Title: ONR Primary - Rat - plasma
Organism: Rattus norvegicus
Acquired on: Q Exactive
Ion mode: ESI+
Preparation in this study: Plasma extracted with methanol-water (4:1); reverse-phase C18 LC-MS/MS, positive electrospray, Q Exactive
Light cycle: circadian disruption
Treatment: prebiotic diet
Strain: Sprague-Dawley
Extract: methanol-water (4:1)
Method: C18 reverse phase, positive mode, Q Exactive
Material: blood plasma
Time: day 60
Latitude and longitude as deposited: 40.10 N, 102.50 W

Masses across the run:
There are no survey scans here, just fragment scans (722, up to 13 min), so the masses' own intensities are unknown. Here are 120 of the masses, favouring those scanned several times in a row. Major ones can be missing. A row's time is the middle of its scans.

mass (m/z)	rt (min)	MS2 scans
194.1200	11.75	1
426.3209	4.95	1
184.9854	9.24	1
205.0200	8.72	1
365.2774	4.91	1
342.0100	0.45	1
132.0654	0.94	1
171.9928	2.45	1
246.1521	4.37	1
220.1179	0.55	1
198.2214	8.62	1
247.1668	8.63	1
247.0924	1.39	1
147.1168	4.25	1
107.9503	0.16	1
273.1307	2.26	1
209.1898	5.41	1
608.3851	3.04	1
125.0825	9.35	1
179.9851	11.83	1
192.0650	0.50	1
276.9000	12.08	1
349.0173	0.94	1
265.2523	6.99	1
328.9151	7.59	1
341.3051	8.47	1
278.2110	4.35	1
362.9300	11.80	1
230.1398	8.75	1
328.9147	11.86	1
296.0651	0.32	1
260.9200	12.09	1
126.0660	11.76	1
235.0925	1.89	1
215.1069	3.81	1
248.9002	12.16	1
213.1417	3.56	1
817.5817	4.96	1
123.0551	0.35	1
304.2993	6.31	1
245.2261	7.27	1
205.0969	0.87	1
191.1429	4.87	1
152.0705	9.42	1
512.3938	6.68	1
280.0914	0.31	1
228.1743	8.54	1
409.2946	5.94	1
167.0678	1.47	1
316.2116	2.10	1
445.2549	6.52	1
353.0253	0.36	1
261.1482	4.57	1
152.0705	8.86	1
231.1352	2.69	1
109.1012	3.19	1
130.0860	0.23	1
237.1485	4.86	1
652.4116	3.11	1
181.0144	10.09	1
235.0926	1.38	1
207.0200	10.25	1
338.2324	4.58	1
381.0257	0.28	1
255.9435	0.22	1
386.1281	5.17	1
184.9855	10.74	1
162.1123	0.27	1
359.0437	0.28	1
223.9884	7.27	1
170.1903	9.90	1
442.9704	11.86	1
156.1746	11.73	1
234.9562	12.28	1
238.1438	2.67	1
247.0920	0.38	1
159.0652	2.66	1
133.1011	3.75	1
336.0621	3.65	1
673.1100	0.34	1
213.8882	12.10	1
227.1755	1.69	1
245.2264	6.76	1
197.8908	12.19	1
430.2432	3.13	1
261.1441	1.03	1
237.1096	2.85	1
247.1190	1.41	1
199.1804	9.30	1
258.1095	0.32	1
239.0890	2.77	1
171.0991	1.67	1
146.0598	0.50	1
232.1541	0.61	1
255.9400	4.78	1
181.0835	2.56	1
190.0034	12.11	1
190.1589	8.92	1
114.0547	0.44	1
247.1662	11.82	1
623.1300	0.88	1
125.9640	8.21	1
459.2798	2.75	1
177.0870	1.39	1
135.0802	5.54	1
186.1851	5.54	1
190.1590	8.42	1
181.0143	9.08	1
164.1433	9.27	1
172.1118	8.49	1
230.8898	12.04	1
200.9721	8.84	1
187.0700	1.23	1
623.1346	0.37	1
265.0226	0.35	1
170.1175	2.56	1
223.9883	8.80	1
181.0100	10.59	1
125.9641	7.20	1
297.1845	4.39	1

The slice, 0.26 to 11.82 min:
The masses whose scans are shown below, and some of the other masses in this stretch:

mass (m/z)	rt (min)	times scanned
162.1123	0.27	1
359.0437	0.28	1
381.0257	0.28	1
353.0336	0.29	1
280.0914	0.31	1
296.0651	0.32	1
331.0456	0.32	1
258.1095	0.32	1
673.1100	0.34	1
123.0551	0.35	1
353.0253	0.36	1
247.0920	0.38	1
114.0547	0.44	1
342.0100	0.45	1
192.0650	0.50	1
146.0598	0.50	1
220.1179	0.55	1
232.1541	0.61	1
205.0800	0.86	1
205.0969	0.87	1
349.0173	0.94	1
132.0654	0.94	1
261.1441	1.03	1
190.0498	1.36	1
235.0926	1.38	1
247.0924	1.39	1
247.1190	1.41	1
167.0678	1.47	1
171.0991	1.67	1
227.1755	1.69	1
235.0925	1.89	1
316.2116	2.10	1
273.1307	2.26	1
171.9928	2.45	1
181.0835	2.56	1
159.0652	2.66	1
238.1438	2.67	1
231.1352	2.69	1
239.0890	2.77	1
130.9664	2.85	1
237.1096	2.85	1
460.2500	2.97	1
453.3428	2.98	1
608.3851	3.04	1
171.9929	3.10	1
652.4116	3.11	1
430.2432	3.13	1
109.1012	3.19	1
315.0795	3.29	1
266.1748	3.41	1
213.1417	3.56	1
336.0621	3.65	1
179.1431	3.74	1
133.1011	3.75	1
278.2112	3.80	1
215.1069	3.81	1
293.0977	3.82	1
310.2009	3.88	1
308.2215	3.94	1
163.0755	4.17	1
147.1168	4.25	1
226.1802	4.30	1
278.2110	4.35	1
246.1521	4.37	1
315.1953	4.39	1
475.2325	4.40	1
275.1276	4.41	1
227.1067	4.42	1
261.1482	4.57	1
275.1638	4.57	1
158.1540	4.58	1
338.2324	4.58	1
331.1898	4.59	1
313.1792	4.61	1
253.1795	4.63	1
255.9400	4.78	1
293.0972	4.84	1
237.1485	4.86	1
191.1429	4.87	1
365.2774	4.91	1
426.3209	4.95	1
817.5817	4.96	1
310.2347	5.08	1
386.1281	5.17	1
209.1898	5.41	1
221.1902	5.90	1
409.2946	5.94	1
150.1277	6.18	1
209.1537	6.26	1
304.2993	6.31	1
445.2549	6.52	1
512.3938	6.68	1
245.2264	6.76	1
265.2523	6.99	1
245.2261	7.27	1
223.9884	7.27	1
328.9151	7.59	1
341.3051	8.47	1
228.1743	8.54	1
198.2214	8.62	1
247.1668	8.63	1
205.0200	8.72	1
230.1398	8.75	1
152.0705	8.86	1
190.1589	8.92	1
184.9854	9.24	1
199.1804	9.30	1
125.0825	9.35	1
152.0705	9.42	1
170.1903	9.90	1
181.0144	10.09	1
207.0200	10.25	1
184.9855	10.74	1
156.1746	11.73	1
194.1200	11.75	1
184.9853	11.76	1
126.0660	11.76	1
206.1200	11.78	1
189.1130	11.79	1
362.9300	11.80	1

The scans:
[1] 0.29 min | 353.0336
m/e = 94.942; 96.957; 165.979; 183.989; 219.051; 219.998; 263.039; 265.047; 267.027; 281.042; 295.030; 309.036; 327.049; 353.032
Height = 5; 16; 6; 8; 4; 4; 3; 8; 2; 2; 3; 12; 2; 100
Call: Reads as metal adduct ion.

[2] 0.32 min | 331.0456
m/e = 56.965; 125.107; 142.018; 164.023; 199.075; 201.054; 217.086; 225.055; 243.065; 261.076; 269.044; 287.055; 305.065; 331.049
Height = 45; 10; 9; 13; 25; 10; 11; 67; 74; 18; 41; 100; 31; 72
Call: Ranked ion formulas (unconfirmed): C16H11O8+, score 0.18.

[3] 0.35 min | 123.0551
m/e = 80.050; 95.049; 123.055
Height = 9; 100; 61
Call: Composition C6H7N2O+; not identified further.

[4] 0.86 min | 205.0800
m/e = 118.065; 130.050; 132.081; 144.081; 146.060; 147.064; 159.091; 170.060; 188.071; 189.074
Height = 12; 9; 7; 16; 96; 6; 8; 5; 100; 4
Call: Unknown.

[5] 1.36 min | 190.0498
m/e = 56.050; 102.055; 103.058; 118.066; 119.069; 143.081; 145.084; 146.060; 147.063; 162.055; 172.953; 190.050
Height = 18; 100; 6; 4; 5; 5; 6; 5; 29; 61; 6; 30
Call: Tentative composition C10H8NO3+.

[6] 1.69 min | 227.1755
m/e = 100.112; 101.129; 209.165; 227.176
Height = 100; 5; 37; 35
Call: Tentative composition C12H23N2O2+.
Annotated peaks: 227.176: precursor; 209.165: C12H21N2O+; 100.112: C6H14N+

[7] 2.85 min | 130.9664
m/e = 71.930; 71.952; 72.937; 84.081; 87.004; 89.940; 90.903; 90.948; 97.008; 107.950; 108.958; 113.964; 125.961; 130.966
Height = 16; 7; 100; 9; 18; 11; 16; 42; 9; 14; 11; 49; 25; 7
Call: Reads as inorganic or metal-containing ion.

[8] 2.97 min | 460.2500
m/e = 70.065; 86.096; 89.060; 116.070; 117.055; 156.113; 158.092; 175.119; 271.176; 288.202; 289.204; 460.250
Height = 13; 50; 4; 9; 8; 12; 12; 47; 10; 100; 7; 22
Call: C18H34N7O7+; most likely C18H33N7O7 as [M+H]+. No structure assigned. Likely class: Polypeptides.
Annotated peaks: 460.250: precursor; 288.202: C12H26N5O3+; 271.176: C12H23N4O3+; 175.119: C6H15N4O2+; 158.092: C6H12N3O2+; 156.113: C7H14N3O+; 117.055: C5H9O3+; 116.070: C5H10NO2+; 89.060: C4H9O2+; 86.096: C5H12N+; 70.065: C4H8N+

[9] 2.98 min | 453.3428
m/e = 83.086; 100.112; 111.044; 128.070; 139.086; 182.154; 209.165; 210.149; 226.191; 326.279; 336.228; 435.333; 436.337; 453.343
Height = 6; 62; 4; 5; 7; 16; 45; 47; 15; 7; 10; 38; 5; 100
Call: Composition C24H45N4O4+; not identified further. Likely class: Lactams.
Annotated peaks: 453.343: precursor; 435.333: C24H43N4O3+; 336.228: C18H30N3O3+; 226.191: C12H24N3O+; 210.149: C12H20NO2+; 209.165: C12H21N2O+; 182.154: C11H20NO+; 139.086: C7H11N2O+; 128.070: C6H10NO2+; 111.044: C6H7O2+; 100.112: C6H14N+; 83.086: C6H11+

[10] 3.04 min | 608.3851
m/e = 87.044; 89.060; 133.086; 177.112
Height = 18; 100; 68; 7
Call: C26H54O14, seen as [M+NH4]+; assigned to HO-PEG13-OH, OCCOCCOCCOCCOCCOCCOCCOCCOCCOCCOCCOCCOCCO. Likely class: Organooxygen compounds.
Candidates for C26H54O14 [M+NH4]+, with the chance of each: HO-PEG13-OH, OCCOCCOCCOCCOCCOCCOCCOCCOCCOCCOCCOCCOCCO: 0.97; none of these: 0.03
Annotated peaks: 177.112: C8H17O4+; 133.086: C6H13O3+; 89.060: C4H9O2+; 87.044: C4H7O2+

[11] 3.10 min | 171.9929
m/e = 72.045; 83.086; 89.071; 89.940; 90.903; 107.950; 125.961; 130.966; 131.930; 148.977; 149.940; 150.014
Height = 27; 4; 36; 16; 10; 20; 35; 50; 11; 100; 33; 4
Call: Reads as inorganic or metal-containing ion.

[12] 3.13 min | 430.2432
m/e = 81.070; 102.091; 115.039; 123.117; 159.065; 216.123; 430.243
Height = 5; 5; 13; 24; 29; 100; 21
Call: Composition C21H36NO8+; not identified further. Likely class: Carboxylic acids and derivatives.
Annotated peaks: 430.243: precursor; 216.123: C10H18NO4+; 159.065: C7H11O4+; 123.117: C9H15+; 115.039: C5H7O3+; 102.091: C5H12NO+; 81.070: C6H9+

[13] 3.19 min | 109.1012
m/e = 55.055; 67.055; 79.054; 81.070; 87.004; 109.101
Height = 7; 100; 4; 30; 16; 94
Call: Composition C8H13+; not identified further.
Annotated peaks: 109.101: precursor; 81.070: C6H9+; 79.054: C6H7+; 67.055: C5H7+; 55.055: C4H7+

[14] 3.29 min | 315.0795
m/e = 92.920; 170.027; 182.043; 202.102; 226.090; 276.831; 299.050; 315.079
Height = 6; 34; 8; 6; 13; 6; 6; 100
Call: Composition C10H16N2NaO8+; not identified further. Another ion of the same compound would help confirm this.

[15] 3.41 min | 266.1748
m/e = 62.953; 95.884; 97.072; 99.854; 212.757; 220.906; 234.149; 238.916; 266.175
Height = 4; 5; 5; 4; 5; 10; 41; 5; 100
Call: Composition C15H24NO3+; not identified further.
Annotated peaks: 266.175: precursor; 234.149: C14H20NO2+

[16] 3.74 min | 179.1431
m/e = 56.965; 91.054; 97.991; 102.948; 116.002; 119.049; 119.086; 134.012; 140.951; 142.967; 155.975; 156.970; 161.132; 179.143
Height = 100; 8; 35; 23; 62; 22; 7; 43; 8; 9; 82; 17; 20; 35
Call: Tentative composition C12H19O+. This spectrum alone may not be enough to confirm it. Much of the strong signal is not assigned to this ion.

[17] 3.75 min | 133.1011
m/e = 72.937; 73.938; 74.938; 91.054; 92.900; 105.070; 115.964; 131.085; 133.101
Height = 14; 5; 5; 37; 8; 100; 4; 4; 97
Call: Composition C10H13+; not identified further.
Annotated peaks: 133.101: precursor; 105.070: C8H9+; 91.054: C7H7+

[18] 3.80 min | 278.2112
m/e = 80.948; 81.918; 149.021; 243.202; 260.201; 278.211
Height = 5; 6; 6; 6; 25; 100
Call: C17H28NO2+; most likely C17H27NO2 as [M+H]+. No structure assigned.
Candidates for C17H27NO2 [M+H]+, with the chance of each: CC1CC(O)C23CC4CN(C)CCC4C2C(=O)CC3C1: 0.07; CC1CC2CC(=O)C3CCCN4CCCCC23C4(O)C1: 0.03; none of these: 0.90
Annotated peaks: 278.211: precursor; 260.201: C17H26NO+

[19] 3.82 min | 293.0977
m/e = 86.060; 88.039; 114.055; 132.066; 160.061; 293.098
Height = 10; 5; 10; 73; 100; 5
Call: [M+H]+, C10H16N2O8, O=C(O)CN(CCN(CC(=O)O)CC(=O)O)CC(=O)O, EDTA [level 2]. Compound class: Carboxylic acids and derivatives.
Annotated peaks: 293.098: precursor; 160.061: C6H10NO4+; 132.066: C5H10NO3+; 114.055: C5H8NO2+; 88.039: C3H6NO2+; 86.060: C4H8NO+

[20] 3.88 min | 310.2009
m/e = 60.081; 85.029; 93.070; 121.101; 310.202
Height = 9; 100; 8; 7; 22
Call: CAR 10:3, C17H27NO4, [M+H]+; acylcarnitine by its class-specific fragments.
Annotated peaks: 310.202: precursor; 121.101: C9H13+; 93.070: C7H9+; 85.029: C4H5O2+; 60.081: C3H10N+

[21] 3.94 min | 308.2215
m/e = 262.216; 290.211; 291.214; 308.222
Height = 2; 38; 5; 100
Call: C18H30NO3+; most likely C18H29NO3 as [M+H]+. No structure assigned.
Candidates for C18H29NO3 [M+H]+, with the chance of each: 1-hydroxy-12-(5-hydroxy-6-methylpyridin-2-yl)dodecan-6-one, Cc1nc(CCCCCCC(=O)CCCCCO)ccc1O: 0.06; 12-(4-hydroxyanilino)dodecanoic acid, O=C(O)CCCCCCCCCCCNc1ccc(O)cc1: 0.04; O=C(O)CC1(CN2CC3(CCCCC3)CC2=O)CCCCC1: 0.03; none of these: 0.87
Annotated peaks: 308.222: precursor; 290.211: C18H28NO2+; 262.216: C17H28NO+

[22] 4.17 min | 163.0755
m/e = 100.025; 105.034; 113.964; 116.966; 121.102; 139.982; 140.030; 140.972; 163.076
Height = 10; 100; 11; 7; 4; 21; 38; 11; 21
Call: Composition C10H11O2+; not identified further.
Candidates, with the chance of each: 3-hydroxypropyl benzoate, O=C(OCCCO)c1ccccc1 as [M+H-H2O]+: 0.05; Benzoylacetone, CC(=O)CC(=O)c1ccccc1 as [M+H]+: 0.05; Allyl benzoate, C=CCOC(=O)c1ccccc1 as [M+H]+: 0.04; none of these: 0.86
Annotated peaks: 163.076: precursor; 105.034: C7H5O+

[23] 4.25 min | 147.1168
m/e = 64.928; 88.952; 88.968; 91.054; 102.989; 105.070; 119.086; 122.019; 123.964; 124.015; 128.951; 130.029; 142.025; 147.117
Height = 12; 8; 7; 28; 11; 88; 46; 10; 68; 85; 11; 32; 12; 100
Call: Tentative composition C11H15+.

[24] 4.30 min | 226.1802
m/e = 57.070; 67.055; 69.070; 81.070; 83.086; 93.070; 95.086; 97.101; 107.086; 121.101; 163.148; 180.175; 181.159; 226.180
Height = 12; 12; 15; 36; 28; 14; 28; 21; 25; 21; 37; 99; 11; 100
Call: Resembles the [M+H-H2O]+ spectrum of FA 13:1;O2 (m/z 227.1642); the precursor differs by +HN -O. That gives C13H24NO2+. Probably O replaced by NH (such as acid to amide); the site is not known. The scaffold is a hypothesis.
Annotated peaks: 226.180: precursor; 181.159: C12H21O+; 180.175: C12H22N+; 163.148: C12H19+; 121.101: C9H13+; 107.086: C8H11+; 97.101: C7H13+; 95.086: C7H11+; 93.070: C7H9+; 83.086: C6H11+; 81.070: C6H9+; 69.070: C5H9+; 67.055: C5H7+; 57.070: C4H9+

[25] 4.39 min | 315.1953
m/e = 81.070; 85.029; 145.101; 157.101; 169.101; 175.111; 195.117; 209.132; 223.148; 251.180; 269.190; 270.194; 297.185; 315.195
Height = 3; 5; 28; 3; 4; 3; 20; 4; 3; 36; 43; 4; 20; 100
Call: Composition C20H27O3+; not identified further. Likely class: Prenol lipids.
Annotated peaks: 315.195: precursor; 297.185: C20H25O2+; 269.190: C19H25O+; 251.180: C19H23+; 223.148: C17H19+; 209.132: C16H17+; 195.117: C15H15+; 175.111: C12H15O+; 169.101: C13H13+; 157.101: C12H13+; 145.101: C11H13+; 85.029: C4H5O2+; 81.070: C6H9+

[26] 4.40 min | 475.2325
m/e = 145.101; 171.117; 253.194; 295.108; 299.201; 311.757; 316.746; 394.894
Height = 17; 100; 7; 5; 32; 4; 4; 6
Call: C26H35O8+; most likely C26H34O8 as [M+H]+. No structure assigned.
Annotated peaks: 299.201: C20H27O2+; 253.194: C19H25+; 171.117: C13H15+; 145.101: C11H13+

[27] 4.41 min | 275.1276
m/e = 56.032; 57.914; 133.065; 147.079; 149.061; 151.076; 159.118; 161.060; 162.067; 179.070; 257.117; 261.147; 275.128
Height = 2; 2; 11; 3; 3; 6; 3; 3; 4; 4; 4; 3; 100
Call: Composition C16H19O4+; not identified further.
Annotated peaks: 275.128: precursor; 257.117: C16H17O3+; 179.070: C10H11O3+; 162.067: C10H10O2+•; 161.060: C10H9O2+; 159.118: C12H15+; 151.076: C9H11O2+; 133.065: C9H9O+

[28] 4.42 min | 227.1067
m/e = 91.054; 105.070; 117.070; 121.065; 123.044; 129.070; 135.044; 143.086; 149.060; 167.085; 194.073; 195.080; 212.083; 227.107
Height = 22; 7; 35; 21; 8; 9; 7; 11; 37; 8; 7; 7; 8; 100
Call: Composition C15H15O2+; not identified further. Likely class: Stilbenes.
Annotated peaks: 227.107: precursor; 212.083: C14H12O2+•; 195.080: C14H11O+; 194.073: C14H10O+•; 167.085: C13H11+; 149.060: C9H9O2+; 143.086: C11H11+; 135.044: C8H7O2+; 129.070: C10H9+; 123.044: C7H7O2+; 121.065: C8H9O+; 117.070: C9H9+; 105.070: C8H9+; 91.054: C7H7+

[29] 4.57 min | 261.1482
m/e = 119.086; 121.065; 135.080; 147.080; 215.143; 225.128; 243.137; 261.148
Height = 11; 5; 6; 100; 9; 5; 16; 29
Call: Composition C16H21O3+; not identified further.
Annotated peaks: 261.148: precursor; 243.137: C16H19O2+; 225.128: C16H17O+; 215.143: C15H19O+; 147.080: C10H11O+; 135.080: C9H11O+; 121.065: C8H9O+; 119.086: C9H11+

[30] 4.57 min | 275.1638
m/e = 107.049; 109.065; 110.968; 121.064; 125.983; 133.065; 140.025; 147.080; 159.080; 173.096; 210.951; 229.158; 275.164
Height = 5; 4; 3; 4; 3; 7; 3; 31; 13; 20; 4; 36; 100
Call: Composition C17H23O3+; not identified further. Likely class: Prenol lipids.
Annotated peaks: 275.164: precursor; 229.158: C16H21O+; 173.096: C12H13O+; 159.080: C11H11O+; 147.080: C10H11O+; 133.065: C9H9O+; 121.064: C8H9O+; 109.065: C7H9O+; 107.049: C7H7O+

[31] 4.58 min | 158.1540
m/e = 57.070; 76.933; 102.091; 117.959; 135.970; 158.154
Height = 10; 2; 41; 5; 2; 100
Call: C9H20NO+; most likely C9H19NO as [M+H]+. No structure assigned.
Annotated peaks: 158.154: precursor; 102.091: C5H12NO+; 57.070: C4H9+

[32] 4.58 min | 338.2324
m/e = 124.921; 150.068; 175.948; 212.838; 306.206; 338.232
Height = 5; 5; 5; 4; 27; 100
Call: Composition C19H32NO4+; not identified further.
Candidates for C19H31NO4 [M+H]+, with the chance of each: C=C1CCCC2(C)CC3OC(=O)C(CNCC(OC)OC)C3CC12: 0.35; none of these: 0.65
Annotated peaks: 338.232: precursor; 306.206: C18H28NO3+; 150.068: C9H10O2+•

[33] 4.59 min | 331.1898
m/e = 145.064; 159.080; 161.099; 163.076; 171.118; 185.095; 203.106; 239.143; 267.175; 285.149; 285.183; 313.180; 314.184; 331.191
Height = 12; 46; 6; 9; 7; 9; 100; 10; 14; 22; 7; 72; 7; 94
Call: [M+H]+ of C20H26O4; probably 15-Hydroxy-7-oxodehydroabietic acid, CC(C)(O)c1ccc2c(c1)C(=O)CC1C(C)(C(=O)O)CCCC21C or a near isomer. Likely class: Prenol lipids.
Candidates for C20H26O4 [M+H]+, with the chance of each: 15-Hydroxy-7-oxodehydroabietic acid, CC(C)(O)c1ccc2c(c1)C(=O)CC1C(C)(C(=O)O)CCCC21C: 0.46; CC(CO)c1ccc2c(c1)C(=O)CC1C(C)(C(=O)O)CCCC21C (in silico): 0.03; none of these: 0.51
Annotated peaks: 331.191: precursor; 313.180: C20H25O3+; 285.149: C18H21O3+; 267.175: C19H23O+; 239.143: C17H19O+; 203.106: C13H15O2+; 185.095: C13H13O+; 163.076: C10H11O2+; 159.080: C11H11O+; 145.064: C10H9O+

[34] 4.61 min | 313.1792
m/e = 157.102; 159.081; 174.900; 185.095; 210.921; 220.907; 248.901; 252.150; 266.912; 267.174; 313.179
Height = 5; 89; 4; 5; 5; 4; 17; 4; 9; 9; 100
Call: Appears at about the same time as scan 33, and together they fit one molecule, C20H26O4, as [M+H]+ there and [M+H-H2O]+ here. So this ion is probably C20H25O3+.
Annotated peaks: 313.179: precursor; 267.174: C19H23O+; 185.095: C13H13O+; 159.081: C11H11O+; 157.102: C12H13+

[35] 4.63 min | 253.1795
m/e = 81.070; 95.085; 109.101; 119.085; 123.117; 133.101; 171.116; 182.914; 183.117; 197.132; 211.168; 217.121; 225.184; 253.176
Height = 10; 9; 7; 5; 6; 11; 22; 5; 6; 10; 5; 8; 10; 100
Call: Neutral losses: CO to 225.184, C2H2O to 211.168. Ranked ion formulas (unconfirmed): C15H25O3+, score 0.53. Under C15H25O3+: assigned ions: 225.184 C14H25O2+, 211.168 C13H23O2+, 183.117 C14H15+, 171.116 C13H15+, 133.101 C10H13+, 123.117 C9H15+, 119.085 C9H11+, 109.101 C8H13+, 95.085 C7H11+, 81.070 C6H9+.

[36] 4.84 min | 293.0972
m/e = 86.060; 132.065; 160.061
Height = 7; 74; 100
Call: [M+H]+ of C10H16N2O8; best candidate, uncertain: EDTA, O=C(O)CN(CCN(CC(=O)O)CC(=O)O)CC(=O)O. Likely class: Carboxylic acids and derivatives.
Candidates for C10H16N2O8 [M+H]+, with the chance of each: EDTA, O=C(O)CN(CCN(CC(=O)O)CC(=O)O)CC(=O)O: 0.64; none of these: 0.36
Annotated peaks: 160.061: C6H10NO4+; 132.065: C5H10NO3+; 86.060: C4H8NO+

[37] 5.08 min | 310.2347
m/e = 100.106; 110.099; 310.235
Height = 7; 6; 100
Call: Composition C16H33NNaO3+; not identified further. Another ion of the same compound would help confirm this.

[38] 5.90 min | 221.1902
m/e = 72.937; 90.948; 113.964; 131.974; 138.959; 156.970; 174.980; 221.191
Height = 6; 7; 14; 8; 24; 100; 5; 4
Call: Reads as inorganic or metal-containing ion.

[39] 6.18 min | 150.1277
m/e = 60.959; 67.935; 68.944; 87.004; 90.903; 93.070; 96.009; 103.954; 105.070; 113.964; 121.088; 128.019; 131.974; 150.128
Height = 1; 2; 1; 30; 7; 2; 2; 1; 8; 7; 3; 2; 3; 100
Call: Composition C10H16N+; not identified further.

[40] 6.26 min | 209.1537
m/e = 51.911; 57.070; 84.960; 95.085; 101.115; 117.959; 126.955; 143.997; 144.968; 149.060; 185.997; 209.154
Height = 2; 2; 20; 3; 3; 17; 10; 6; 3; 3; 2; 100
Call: Reads as inorganic or metal-containing ion. This scan alone may not settle the call.

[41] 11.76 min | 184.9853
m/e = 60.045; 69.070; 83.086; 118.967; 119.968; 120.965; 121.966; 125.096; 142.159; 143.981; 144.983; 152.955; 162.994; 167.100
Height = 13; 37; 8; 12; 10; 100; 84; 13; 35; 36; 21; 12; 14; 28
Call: Reads as inorganic or metal-containing ion. This scan alone may not settle the call.

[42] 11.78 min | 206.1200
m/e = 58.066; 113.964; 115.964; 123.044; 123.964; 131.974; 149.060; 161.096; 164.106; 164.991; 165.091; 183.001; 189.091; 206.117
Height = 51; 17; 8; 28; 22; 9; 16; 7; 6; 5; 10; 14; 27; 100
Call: No confident match or formula.

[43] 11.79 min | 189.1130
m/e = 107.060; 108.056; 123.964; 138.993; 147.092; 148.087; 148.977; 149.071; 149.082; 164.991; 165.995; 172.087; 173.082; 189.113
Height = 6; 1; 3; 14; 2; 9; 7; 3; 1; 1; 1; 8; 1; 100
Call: Composition C10H13N4+; not identified further. This scan alone may not settle the call.
Annotated peaks: 189.113: precursor; 173.082: C9H9N4+; 172.087: C10H10N3+; 149.082: C7H9N4+; 148.087: C8H10N3+; 147.092: C9H11N2+; 108.056: C5H6N3+; 107.060: C6H7N2+

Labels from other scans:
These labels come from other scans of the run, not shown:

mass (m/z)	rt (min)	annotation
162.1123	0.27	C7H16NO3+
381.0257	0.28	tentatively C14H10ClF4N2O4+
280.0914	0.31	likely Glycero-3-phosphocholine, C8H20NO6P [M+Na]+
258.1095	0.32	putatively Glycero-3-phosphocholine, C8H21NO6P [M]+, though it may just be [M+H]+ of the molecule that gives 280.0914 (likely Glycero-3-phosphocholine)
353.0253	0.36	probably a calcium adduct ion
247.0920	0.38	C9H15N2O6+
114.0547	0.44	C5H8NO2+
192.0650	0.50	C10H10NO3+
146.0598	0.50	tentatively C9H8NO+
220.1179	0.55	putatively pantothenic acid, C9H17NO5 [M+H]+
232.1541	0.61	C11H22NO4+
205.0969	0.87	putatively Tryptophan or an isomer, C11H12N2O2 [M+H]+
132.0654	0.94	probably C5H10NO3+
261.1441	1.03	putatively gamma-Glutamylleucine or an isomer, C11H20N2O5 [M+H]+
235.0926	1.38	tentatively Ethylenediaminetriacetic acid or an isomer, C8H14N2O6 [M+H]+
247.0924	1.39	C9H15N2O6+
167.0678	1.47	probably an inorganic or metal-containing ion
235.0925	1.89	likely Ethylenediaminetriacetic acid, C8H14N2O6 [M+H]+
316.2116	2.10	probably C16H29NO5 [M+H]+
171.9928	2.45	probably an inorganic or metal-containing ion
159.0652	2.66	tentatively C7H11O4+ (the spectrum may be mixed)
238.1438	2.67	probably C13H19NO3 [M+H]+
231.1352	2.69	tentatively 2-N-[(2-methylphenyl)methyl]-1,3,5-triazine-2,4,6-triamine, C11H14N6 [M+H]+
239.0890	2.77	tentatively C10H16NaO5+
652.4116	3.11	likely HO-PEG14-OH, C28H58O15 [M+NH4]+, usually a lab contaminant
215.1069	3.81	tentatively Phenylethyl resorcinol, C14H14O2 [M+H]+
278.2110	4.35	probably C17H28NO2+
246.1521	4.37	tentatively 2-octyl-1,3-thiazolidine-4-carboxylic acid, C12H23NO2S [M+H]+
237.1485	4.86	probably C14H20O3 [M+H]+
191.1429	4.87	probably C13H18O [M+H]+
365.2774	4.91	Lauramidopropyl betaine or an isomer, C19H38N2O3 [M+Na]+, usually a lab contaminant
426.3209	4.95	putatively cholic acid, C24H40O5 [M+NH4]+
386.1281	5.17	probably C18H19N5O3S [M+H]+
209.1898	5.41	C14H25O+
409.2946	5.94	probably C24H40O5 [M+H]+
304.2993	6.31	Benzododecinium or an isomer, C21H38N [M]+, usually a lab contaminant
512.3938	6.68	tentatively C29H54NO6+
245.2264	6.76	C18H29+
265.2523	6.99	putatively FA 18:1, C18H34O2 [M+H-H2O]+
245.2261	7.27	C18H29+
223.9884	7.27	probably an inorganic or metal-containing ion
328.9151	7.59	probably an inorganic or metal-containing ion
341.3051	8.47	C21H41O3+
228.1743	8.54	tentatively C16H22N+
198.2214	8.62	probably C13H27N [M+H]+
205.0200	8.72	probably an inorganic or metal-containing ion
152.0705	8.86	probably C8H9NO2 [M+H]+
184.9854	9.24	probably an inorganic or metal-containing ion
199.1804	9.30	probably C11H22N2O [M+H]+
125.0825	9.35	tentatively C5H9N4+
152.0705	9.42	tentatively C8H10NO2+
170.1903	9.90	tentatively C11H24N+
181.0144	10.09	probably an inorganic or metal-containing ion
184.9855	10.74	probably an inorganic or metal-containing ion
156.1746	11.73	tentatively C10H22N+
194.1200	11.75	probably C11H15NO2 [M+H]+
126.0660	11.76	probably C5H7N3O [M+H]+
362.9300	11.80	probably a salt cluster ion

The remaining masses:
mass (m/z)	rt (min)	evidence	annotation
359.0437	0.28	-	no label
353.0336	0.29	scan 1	probably a metal adduct ion
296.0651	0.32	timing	probably [M+K]+ of the molecule that gives 280.0914 (likely Glycero-3-phosphocholine)
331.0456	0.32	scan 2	no label
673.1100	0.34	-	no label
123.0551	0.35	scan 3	probably C6H7N2O+
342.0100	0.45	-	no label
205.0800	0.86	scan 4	no label
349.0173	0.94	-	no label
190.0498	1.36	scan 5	tentatively C10H8NO3+
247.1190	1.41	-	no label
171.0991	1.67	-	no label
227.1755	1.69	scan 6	tentatively C12H23N2O2+
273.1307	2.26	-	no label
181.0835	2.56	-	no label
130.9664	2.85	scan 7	probably an inorganic or metal-containing ion
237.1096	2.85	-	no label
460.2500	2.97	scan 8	probably C18H33N7O7 [M+H]+
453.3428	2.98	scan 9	C24H45N4O4+
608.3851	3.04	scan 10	HO-PEG13-OH, C26H54O14 [M+NH4]+, usually a lab contaminant
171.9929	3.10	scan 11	probably an inorganic or metal-containing ion
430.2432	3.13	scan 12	C21H36NO8+
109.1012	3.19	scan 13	C8H13+
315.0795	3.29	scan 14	probably C10H16N2NaO8+
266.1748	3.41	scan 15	C15H24NO3+
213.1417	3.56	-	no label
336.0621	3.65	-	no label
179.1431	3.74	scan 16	tentatively C12H19O+ (the spectrum may be mixed)
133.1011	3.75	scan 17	C10H13+
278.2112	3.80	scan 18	probably C17H27NO2 [M+H]+
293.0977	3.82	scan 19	putatively EDTA, C10H16N2O8 [M+H]+, usually a lab contaminant
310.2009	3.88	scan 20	CAR 10:3, C17H27NO4 [M+H]+
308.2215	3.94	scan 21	probably C18H29NO3 [M+H]+
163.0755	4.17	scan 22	C10H11O2+
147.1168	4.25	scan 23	tentatively C11H15+
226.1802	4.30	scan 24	C13H24NO2+
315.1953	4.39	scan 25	C20H27O3+
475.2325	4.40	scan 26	probably C26H34O8 [M+H]+
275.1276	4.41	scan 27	C16H19O4+
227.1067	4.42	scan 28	C15H15O2+
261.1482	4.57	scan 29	C16H21O3+
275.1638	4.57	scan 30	C17H23O3+
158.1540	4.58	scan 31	probably C9H19NO [M+H]+
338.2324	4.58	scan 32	C19H32NO4+
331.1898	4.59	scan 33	likely 15-Hydroxy-7-oxodehydroabietic acid or an isomer, C20H26O4 [M+H]+
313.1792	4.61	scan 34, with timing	probably [M+H-H2O]+ of the molecule that gives 331.1898 (likely 15-Hydroxy-7-oxodehydroabietic acid or an isomer)
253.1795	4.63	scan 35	no label
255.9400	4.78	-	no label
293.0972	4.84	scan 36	tentatively EDTA, C10H16N2O8 [M+H]+, usually a lab contaminant
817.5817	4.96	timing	probably [2M+H]+ of the molecule that gives 426.3209 (putatively cholic acid)
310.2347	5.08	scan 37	probably C16H33NNaO3+
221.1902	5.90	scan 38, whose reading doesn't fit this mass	no label
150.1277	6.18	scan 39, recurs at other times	probably C10H16N+ (perhaps background, or a peak's tail)
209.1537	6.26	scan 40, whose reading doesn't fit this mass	no label
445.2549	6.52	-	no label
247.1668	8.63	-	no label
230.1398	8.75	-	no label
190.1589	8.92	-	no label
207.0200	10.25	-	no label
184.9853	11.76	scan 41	probably an inorganic or metal-containing ion
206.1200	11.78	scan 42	no label
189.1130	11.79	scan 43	probably C10H13N4+

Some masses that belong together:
- At 0.31 min, 2 masses probably come from one molecule, likely Glycero-3-phosphocholine (C8H20NO6P): 280.0914 [M+Na]+ and 296.0651 [M+K]+.
- At 4.59 min, 2 masses probably come from one molecule, likely 15-Hydroxy-7-oxodehydroabietic acid or an isomer (C20H26O4): 331.1898 [M+H]+ and 313.1792 [M+H-H2O]+.
- At 4.95 min, 2 masses probably come from one molecule, putatively cholic acid (C24H40O5): 426.3209 [M+NH4]+ and 817.5817 [2M+H]+.